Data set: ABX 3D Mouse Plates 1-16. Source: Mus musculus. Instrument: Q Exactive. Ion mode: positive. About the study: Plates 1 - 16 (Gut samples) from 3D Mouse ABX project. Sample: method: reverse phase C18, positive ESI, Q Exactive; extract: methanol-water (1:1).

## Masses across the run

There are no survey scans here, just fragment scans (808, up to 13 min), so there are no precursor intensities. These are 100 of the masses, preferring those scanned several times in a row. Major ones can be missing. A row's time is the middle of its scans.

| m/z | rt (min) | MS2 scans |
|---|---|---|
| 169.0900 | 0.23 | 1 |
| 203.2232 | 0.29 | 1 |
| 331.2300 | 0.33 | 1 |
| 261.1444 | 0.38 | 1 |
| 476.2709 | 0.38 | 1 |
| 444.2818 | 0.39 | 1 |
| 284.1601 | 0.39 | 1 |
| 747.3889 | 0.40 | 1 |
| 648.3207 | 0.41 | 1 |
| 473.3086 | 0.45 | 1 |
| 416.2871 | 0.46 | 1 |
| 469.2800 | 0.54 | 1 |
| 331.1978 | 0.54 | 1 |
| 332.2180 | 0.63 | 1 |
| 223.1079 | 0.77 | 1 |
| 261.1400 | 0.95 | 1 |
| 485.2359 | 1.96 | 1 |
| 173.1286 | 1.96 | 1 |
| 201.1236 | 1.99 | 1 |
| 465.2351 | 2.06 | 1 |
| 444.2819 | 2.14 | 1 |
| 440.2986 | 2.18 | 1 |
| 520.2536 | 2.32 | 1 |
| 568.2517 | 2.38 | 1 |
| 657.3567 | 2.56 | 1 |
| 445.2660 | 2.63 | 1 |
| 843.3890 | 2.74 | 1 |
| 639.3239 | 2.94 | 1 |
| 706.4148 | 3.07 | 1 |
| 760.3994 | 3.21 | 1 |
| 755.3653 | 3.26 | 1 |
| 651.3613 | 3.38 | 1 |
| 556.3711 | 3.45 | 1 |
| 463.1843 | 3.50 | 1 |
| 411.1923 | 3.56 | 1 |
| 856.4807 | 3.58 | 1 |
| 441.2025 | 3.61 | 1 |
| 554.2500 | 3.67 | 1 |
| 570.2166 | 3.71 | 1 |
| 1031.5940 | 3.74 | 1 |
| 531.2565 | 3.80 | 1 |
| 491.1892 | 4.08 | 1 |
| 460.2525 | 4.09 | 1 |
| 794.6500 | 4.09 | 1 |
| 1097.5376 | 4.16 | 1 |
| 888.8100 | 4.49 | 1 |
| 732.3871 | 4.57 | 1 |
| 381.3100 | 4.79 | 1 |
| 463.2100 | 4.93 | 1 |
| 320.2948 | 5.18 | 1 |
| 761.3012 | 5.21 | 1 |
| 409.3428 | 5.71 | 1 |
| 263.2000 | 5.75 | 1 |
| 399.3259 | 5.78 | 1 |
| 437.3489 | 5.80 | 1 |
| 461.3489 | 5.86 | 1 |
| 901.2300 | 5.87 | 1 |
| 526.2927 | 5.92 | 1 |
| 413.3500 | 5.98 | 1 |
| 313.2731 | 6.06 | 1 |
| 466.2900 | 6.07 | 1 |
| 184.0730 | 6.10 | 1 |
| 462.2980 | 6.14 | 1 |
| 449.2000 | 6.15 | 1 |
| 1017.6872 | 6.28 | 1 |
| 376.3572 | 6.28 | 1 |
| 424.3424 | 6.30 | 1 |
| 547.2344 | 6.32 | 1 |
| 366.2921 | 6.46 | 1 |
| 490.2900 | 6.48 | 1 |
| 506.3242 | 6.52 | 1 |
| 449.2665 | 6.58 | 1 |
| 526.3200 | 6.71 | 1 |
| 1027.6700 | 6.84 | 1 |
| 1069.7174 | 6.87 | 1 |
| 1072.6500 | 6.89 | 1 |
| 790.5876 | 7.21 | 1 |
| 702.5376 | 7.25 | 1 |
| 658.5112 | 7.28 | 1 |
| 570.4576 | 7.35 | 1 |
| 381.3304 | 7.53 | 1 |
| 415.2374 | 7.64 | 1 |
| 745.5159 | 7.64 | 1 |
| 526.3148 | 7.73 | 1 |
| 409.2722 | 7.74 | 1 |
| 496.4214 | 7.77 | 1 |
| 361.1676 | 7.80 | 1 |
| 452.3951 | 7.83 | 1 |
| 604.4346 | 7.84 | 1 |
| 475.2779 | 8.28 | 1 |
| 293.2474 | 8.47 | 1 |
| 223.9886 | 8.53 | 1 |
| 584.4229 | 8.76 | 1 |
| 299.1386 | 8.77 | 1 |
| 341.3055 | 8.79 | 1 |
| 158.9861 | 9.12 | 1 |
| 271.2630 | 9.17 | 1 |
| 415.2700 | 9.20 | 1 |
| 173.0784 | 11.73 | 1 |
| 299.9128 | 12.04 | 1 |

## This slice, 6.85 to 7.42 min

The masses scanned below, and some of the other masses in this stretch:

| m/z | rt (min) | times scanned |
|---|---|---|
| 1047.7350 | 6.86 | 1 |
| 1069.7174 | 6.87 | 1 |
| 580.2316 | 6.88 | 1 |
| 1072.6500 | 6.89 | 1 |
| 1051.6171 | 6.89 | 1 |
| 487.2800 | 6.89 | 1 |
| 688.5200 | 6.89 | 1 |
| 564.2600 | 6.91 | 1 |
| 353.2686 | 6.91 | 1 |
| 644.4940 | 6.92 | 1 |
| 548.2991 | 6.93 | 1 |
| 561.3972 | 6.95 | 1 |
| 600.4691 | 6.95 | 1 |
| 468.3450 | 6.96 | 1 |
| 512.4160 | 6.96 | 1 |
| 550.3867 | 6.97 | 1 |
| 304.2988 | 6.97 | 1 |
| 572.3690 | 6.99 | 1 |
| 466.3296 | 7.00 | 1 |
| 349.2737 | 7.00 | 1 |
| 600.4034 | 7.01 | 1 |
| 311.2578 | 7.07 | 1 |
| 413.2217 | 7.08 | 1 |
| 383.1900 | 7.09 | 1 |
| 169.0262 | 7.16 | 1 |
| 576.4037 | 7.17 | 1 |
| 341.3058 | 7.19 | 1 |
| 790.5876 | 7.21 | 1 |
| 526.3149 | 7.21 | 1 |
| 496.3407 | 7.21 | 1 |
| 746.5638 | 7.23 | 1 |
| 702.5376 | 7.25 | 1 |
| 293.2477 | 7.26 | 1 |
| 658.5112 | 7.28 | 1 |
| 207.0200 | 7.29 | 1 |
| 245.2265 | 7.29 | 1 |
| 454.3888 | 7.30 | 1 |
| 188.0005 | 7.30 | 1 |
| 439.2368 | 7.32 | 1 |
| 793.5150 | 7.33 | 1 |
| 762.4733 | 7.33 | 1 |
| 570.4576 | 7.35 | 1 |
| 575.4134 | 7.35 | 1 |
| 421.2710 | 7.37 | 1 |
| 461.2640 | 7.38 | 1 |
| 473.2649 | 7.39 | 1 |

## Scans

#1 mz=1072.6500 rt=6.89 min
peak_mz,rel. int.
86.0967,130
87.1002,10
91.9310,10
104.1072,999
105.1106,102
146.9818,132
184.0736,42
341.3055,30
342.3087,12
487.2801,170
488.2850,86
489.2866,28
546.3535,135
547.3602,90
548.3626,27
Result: Fragments with one fitting formula: 104.1072 C5H14NO+, 86.0967 C5H12N+. Commonly read as 104.1072 (choline), though other structures fit.

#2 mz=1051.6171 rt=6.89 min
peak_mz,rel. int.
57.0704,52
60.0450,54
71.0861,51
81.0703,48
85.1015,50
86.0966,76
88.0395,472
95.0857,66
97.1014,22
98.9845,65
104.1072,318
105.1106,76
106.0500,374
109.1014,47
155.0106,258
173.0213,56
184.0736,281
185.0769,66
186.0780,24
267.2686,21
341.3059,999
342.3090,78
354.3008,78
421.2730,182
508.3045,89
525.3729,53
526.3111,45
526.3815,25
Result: A weak lead: LPS 18:0, C24H48NO9P, [2M+H]+. Another ion of the same compound would help confirm this.
Peak formulas, by exact mass:
354.3008: C21H40NO3+
341.3059: C21H41O3+
184.0736: C5H15NO4P+
173.0213: C3H10O6P+
155.0106: C3H8O5P+
109.1014: C8H13+
106.0500: C3H8NO3+
104.1072: C5H14NO+
98.9845: H4O4P+
95.0857: C7H11+
88.0395: C3H6NO2+
86.0966: C5H12N+
85.1015: C6H13+
81.0703: C6H9+
71.0861: C5H11+
60.0450: C2H6NO+
57.0704: C4H9+

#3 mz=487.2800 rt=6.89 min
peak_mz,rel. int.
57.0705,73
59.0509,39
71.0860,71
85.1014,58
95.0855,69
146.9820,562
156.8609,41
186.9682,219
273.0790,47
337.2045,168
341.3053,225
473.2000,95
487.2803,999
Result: Best ion formula, uncertain: C23H45NaO7P+.
Candidates for C23H45O7P [M+Na]+, with the chance of each:
CCCCCCCCCCCCCCCCCC(=O)OCC(O)COP1(=O)OCCO1 (in silico), p=0.14
not listed, p=0.86
Peak formulas, by exact mass:
487.2803: C23H45NaO7P+ precursor
341.3053: C21H41O3+
146.9820: C2H5NaO4P+
95.0855: C7H11+
85.1014: C6H13+
71.0860: C5H11+
57.0705: C4H9+

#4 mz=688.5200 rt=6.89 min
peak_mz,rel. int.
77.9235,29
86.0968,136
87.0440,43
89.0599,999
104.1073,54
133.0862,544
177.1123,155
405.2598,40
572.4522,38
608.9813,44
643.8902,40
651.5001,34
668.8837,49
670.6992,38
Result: Ion C34H74NO12+, likely [M+NH4]+ of C34H70O12; structure open. Class: Organooxygen compounds.
Candidates for C34H70O12 [M+NH4]+, with the chance of each:
CCCCCCCCCCCCOCCOCCOCCOCCOCCOCCOCCOCCOCCOCCOCCO, p=0.36
CCCCCCCCCCC(C)OCCOCCOCCOCCOCCOCCOCCOCCOCCOCCOCCO (in silico), p=0.04
not listed, p=0.60
Peak formulas, by exact mass:
177.1123: C8H17O4+
133.0862: C6H13O3+
89.0599: C4H9O2+
87.0440: C4H7O2+

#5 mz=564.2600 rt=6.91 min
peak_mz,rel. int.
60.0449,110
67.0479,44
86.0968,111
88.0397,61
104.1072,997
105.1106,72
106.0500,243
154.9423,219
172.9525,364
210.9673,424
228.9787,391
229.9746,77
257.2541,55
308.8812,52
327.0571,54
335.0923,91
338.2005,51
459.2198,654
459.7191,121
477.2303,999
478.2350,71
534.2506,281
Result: Mass differences fit CH2O to 534.2506. Fragments with one fitting formula: 106.0500 C3H8NO3+, 104.1072 C5H14NO+, 88.0397 C3H6NO2+, 86.0968 C5H12N+, 60.0449 C2H6NO+. Commonly read as 104.1072 (choline), though other structures fit.

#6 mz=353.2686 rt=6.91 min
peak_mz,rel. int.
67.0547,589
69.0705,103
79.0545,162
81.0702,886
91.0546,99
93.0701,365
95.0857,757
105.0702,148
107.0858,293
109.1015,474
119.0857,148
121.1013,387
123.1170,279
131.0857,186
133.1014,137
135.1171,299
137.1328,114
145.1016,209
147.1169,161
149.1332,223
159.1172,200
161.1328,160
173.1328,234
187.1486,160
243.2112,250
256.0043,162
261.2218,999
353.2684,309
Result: A weak lead: MG 18:3, C21H36O4, [M+H]+.
Peak formulas, by exact mass:
353.2684: C21H37O4+ precursor
261.2218: C18H29O+
243.2112: C18H27+
187.1486: C14H19+
173.1328: C13H17+
161.1328: C12H17+
159.1172: C12H15+
149.1332: C11H17+
147.1169: C11H15+
145.1016: C11H13+
137.1328: C10H17+
135.1171: C10H15+
133.1014: C10H13+
131.0857: C10H11+
123.1170: C9H15+
121.1013: C9H13+
119.0857: C9H11+
109.1015: C8H13+
107.0858: C8H11+
105.0702: C8H9+
95.0857: C7H11+
93.0701: C7H9+
91.0546: C7H7+
81.0702: C6H9+
79.0545: C6H7+
69.0705: C5H9+
67.0547: C5H7+

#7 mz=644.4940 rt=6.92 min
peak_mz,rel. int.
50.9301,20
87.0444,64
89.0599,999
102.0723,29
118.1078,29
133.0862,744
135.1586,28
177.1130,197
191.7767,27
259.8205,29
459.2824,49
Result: Ion C32H70NO11+, likely [M+NH4]+ of C32H66O11; structure open.
Candidates for C32H66O11 [M+NH4]+, with the chance of each:
CCCCCCCCCCCCOCCOCCOCCOCCOCCOCCOCCOCCOCCOCCO, p=0.37
CC(C)CC(C)CC(CC(C)C)OCCOCCOCCOCCOCCOCCOCCOCCOCCOCCO, p=0.06
CCCCCCCCCCC(C)OCCOCCOCCOCCOCCOCCOCCOCCOCCOCCO (in silico), p=0.04
not listed, p=0.53
Peak formulas, by exact mass:
459.2824: C20H43O11+
177.1130: C8H17O4+
133.0862: C6H13O3+
89.0599: C4H9O2+
87.0444: C4H7O2+

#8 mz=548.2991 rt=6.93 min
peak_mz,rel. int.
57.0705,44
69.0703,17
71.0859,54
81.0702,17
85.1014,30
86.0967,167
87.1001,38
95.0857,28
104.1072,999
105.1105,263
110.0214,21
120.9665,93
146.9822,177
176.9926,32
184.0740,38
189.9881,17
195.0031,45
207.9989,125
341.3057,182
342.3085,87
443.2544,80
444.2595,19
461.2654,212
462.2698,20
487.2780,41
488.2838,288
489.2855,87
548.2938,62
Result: A weak lead: LPS 18:0, C24H48NO9P, [M+Na]+.
Peak formulas, by exact mass:
548.2938: C24H48NNaO9P+ precursor
443.2544: C21H41NaO6P+
341.3057: C21H41O3+
207.9989: C3H8NNaO6P+
195.0031: C3H9NaO6P+
146.9822: C2H5NaO4P+
104.1072: C5H14NO+
86.0967: C5H12N+
71.0859: C5H11+
57.0705: C4H9+

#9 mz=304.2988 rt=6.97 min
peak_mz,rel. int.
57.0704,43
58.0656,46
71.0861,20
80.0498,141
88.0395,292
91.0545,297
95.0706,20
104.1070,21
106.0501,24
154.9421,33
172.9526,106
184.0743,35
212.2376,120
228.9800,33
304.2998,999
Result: Best ion formula, uncertain: C21H38N+. Class: Benzene and substituted derivatives.
Peak formulas, by exact mass:
304.2998: C21H38N+ precursor
212.2376: C14H30N+
91.0545: C7H7+
80.0498: C5H6N+
71.0861: C5H11+
58.0656: C3H8N+
57.0704: C4H9+

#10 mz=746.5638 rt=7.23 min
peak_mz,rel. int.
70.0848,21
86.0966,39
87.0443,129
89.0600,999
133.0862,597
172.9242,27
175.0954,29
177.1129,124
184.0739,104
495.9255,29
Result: Best ion formula, uncertain: C37H80NO13+.
Candidates for C37H76O13 [M+NH4]+, with the chance of each:
CCCCCCCCCCCCCOCCOCCOCCOCCOCCOCCOCCOCCOCCOCCOCCOCCO, p=0.16
CCCCCCCCCCCC(C)OCCOCCOCCOCCOCCOCCOCCOCCOCCOCCOCCOCCO (in silico), p=0.06
not listed, p=0.78
Peak formulas, by exact mass:
177.1129: C8H17O4+
133.0862: C6H13O3+
89.0600: C4H9O2+
87.0443: C4H7O2+

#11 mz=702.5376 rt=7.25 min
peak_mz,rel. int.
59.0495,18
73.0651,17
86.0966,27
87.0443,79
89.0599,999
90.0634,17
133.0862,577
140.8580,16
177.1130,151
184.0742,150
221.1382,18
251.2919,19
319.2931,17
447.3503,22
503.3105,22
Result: Ion C35H76NO12+, likely [M+NH4]+ of C35H72O12; structure open.
Candidates for C35H72O12 [M+NH4]+, with the chance of each:
CCCCCCCCCCCCCOCCOCCOCCOCCOCCOCCOCCOCCOCCOCCOCCO, p=0.46
CC(C)CCCCCCCCCCOCCOCCOCCOCCOCCOCCOCCOCCOCCOCCOCCO, p=0.04
not listed, p=0.50
Peak formulas, by exact mass:
177.1130: C8H17O4+
133.0862: C6H13O3+
89.0599: C4H9O2+
87.0443: C4H7O2+

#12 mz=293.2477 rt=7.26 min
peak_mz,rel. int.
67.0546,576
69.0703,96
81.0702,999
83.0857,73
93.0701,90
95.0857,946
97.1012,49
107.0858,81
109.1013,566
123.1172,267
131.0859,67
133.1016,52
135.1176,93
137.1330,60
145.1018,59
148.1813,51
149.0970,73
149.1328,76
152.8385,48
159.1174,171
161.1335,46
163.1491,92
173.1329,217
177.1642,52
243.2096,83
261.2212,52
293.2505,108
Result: A weak lead: FA 18:3 methyl ester, C19H32O2, [M+H]+.
Peak formulas, by exact mass:
293.2505: C19H33O2+ precursor
261.2212: C18H29O+
177.1642: C13H21+
163.1491: C12H19+
161.1335: C12H17+
159.1174: C12H15+
149.1328: C11H17+
149.0970: C10H13O+
145.1018: C11H13+
137.1330: C10H17+
135.1176: C10H15+
133.1016: C10H13+
131.0859: C10H11+
123.1172: C9H15+
109.1013: C8H13+
107.0858: C8H11+
97.1012: C7H13+
95.0857: C7H11+
93.0701: C7H9+
83.0857: C6H11+
81.0702: C6H9+
69.0703: C5H9+
67.0546: C5H7+

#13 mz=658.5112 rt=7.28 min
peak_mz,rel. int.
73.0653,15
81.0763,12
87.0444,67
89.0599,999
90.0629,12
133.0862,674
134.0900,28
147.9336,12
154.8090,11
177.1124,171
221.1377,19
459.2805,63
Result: Ion C33H72NO11+, likely [M+NH4]+ of C33H68O11; structure open.
Candidates for C33H68O11 [M+NH4]+, with the chance of each:
C13-Alcohol-10-ethoxylate, CCCCCCCCCCCCCOCCOCCOCCOCCOCCOCCOCCOCCOCCOCCO, p=0.23
CCCCCCCCCCCC(C)OCCOCCOCCOCCOCCOCCOCCOCCOCCOCCO, p=0.20
CC(C)CCCCCCCCCCOCCOCCOCCOCCOCCOCCOCCOCCOCCOCCO, p=0.05
not listed, p=0.52
Peak formulas, by exact mass:
459.2805: C20H43O11+
177.1124: C8H17O4+
133.0862: C6H13O3+
89.0599: C4H9O2+
87.0444: C4H7O2+

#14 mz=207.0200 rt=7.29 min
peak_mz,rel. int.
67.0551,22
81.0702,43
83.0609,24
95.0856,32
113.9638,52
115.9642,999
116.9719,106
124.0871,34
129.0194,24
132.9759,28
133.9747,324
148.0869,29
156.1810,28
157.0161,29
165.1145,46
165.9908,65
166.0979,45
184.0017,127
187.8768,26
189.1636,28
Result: Likely inorganic or metal-containing ion. A better scan would help confirm this.

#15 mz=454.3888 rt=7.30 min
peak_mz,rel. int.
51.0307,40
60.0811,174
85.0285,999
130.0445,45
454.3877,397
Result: Best ion formula, uncertain: C27H52NO4+.
Peak formulas, by exact mass:
454.3877: C27H52NO4+ precursor
85.0285: C4H5O2+
60.0811: C3H10N+

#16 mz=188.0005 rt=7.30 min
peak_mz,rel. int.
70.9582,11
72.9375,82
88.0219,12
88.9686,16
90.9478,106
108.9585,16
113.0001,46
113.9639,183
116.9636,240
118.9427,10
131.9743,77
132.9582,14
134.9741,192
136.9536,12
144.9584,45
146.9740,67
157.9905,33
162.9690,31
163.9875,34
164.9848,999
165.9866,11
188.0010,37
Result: Likely inorganic or metal-containing ion.

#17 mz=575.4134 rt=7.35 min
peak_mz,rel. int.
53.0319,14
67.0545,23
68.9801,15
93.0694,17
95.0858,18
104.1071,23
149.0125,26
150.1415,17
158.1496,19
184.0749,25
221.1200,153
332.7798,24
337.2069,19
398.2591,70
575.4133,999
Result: Composition C29H60NaO9+; not identified further. Another ion of the same compound would help confirm this.

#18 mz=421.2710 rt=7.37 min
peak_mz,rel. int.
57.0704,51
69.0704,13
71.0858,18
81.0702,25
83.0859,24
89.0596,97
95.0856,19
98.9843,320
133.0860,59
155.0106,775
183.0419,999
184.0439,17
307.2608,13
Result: Best ion formula, uncertain: C21H42O6P+.
Peak formulas, by exact mass:
183.0419: C5H12O5P+
155.0106: C3H8O5P+
98.9843: H4O4P+
57.0704: C4H9+

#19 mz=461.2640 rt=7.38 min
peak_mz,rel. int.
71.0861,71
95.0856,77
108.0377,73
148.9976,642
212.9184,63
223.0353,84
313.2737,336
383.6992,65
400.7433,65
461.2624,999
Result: Tentatively CCCCCCCCCCCCCCCC(=O)OCC(O)COP(=O)(O)OCC or a related isomer (C21H43O7P, [M+Na]+).
Peak formulas, by exact mass:
461.2624: C21H43NaO7P+ precursor
313.2737: C19H37O3+
223.0353: C5H13NaO6P+
148.9976: C2H7NaO4P+
95.0856: C7H11+
71.0861: C5H11+

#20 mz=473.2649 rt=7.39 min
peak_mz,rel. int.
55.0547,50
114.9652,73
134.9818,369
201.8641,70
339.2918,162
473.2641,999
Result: Tentatively CCCCCCCCC=CCCCCCCCC(=O)OC(CO)COP(=O)(O)OC or a related isomer (C22H43O7P, [M+Na]+). Class: Glycerophospholipids. A better scan would help confirm this.
Peak formulas, by exact mass:
473.2641: C22H43NaO7P+ precursor
134.9818: CH5NaO4P+
55.0547: C4H7+

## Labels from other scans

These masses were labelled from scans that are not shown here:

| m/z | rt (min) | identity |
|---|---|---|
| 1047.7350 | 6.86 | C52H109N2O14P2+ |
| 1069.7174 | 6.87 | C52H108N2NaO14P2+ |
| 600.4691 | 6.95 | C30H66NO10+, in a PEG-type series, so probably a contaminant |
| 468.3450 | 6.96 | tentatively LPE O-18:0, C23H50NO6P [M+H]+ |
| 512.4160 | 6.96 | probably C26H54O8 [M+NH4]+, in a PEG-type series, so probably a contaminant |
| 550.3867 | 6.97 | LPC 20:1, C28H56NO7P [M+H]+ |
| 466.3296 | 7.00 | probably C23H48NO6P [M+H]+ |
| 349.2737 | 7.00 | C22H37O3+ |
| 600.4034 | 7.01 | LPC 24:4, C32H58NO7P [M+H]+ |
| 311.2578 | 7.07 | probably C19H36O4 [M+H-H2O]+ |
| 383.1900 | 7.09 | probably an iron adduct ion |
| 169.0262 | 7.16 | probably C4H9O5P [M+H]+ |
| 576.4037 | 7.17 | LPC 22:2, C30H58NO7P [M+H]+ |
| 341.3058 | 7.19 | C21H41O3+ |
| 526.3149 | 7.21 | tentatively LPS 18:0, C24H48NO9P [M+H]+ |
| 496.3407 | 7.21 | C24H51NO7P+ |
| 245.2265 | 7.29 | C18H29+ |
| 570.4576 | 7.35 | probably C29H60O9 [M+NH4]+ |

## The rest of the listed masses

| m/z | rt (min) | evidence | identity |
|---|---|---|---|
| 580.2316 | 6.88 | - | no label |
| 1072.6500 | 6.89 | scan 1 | no label |
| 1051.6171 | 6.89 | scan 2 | tentatively LPS 18:0, C24H48NO9P [2M+H]+ |
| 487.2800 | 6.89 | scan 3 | tentatively C23H45NaO7P+ |
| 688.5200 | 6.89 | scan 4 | probably C34H70O12 [M+NH4]+, in a PEG-type series, so probably a contaminant |
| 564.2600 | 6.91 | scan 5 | no label |
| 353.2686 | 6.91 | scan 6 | tentatively MG 18:3, C21H36O4 [M+H]+ |
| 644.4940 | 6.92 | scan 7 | probably C32H66O11 [M+NH4]+, in a PEG-type series, so probably a contaminant |
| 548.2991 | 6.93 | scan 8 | tentatively LPS 18:0, C24H48NO9P [M+Na]+ |
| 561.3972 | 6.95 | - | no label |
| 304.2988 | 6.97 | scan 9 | tentatively C21H38N+ |
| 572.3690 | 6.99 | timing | probably [M+Na]+ of the molecule that gives 550.3867 (LPC 20:1) |
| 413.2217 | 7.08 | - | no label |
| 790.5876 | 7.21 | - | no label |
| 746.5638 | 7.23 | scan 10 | tentatively C37H80NO13+ |
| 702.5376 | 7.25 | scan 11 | probably C35H72O12 [M+NH4]+ |
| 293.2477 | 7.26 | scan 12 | tentatively FA 18:3 methyl ester, C19H32O2 [M+H]+ |
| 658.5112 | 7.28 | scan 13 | probably C33H68O11 [M+NH4]+ |
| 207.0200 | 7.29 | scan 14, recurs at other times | probably an inorganic or metal-containing ion (perhaps background, or a peak's tail) |
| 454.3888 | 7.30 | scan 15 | tentatively C27H52NO4+ |
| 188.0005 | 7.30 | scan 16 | probably an inorganic or metal-containing ion |
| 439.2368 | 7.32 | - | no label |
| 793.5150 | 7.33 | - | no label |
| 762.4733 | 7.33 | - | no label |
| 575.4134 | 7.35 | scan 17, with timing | probably [M+Na]+ of the molecule that gives 570.4576 (C29H60O9) |
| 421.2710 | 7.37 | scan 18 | tentatively C21H42O6P+ |
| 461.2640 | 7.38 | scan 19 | tentatively CCCCCCCCCCCCCCCC(=O)OCC(O)COP(=O)(O)OCC or an isomer, C21H43O7P [M+Na]+ |
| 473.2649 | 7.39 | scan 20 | tentatively CCCCCCCCC=CCCCCCCCC(=O)OC(CO)COP(=O)(O)OC or an isomer, C22H43O7P [M+Na]+ |

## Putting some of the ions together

- At 6.97 min, 2 masses probably come from one molecule, LPC 20:1 (C28H56NO7P): 550.3867 [M+H]+ and 572.3690 [M+Na]+.
- At 7.35 min, 2 masses probably come from one molecule, C29H60O9: 570.4576 [M+NH4]+ and 575.4134 [M+Na]+.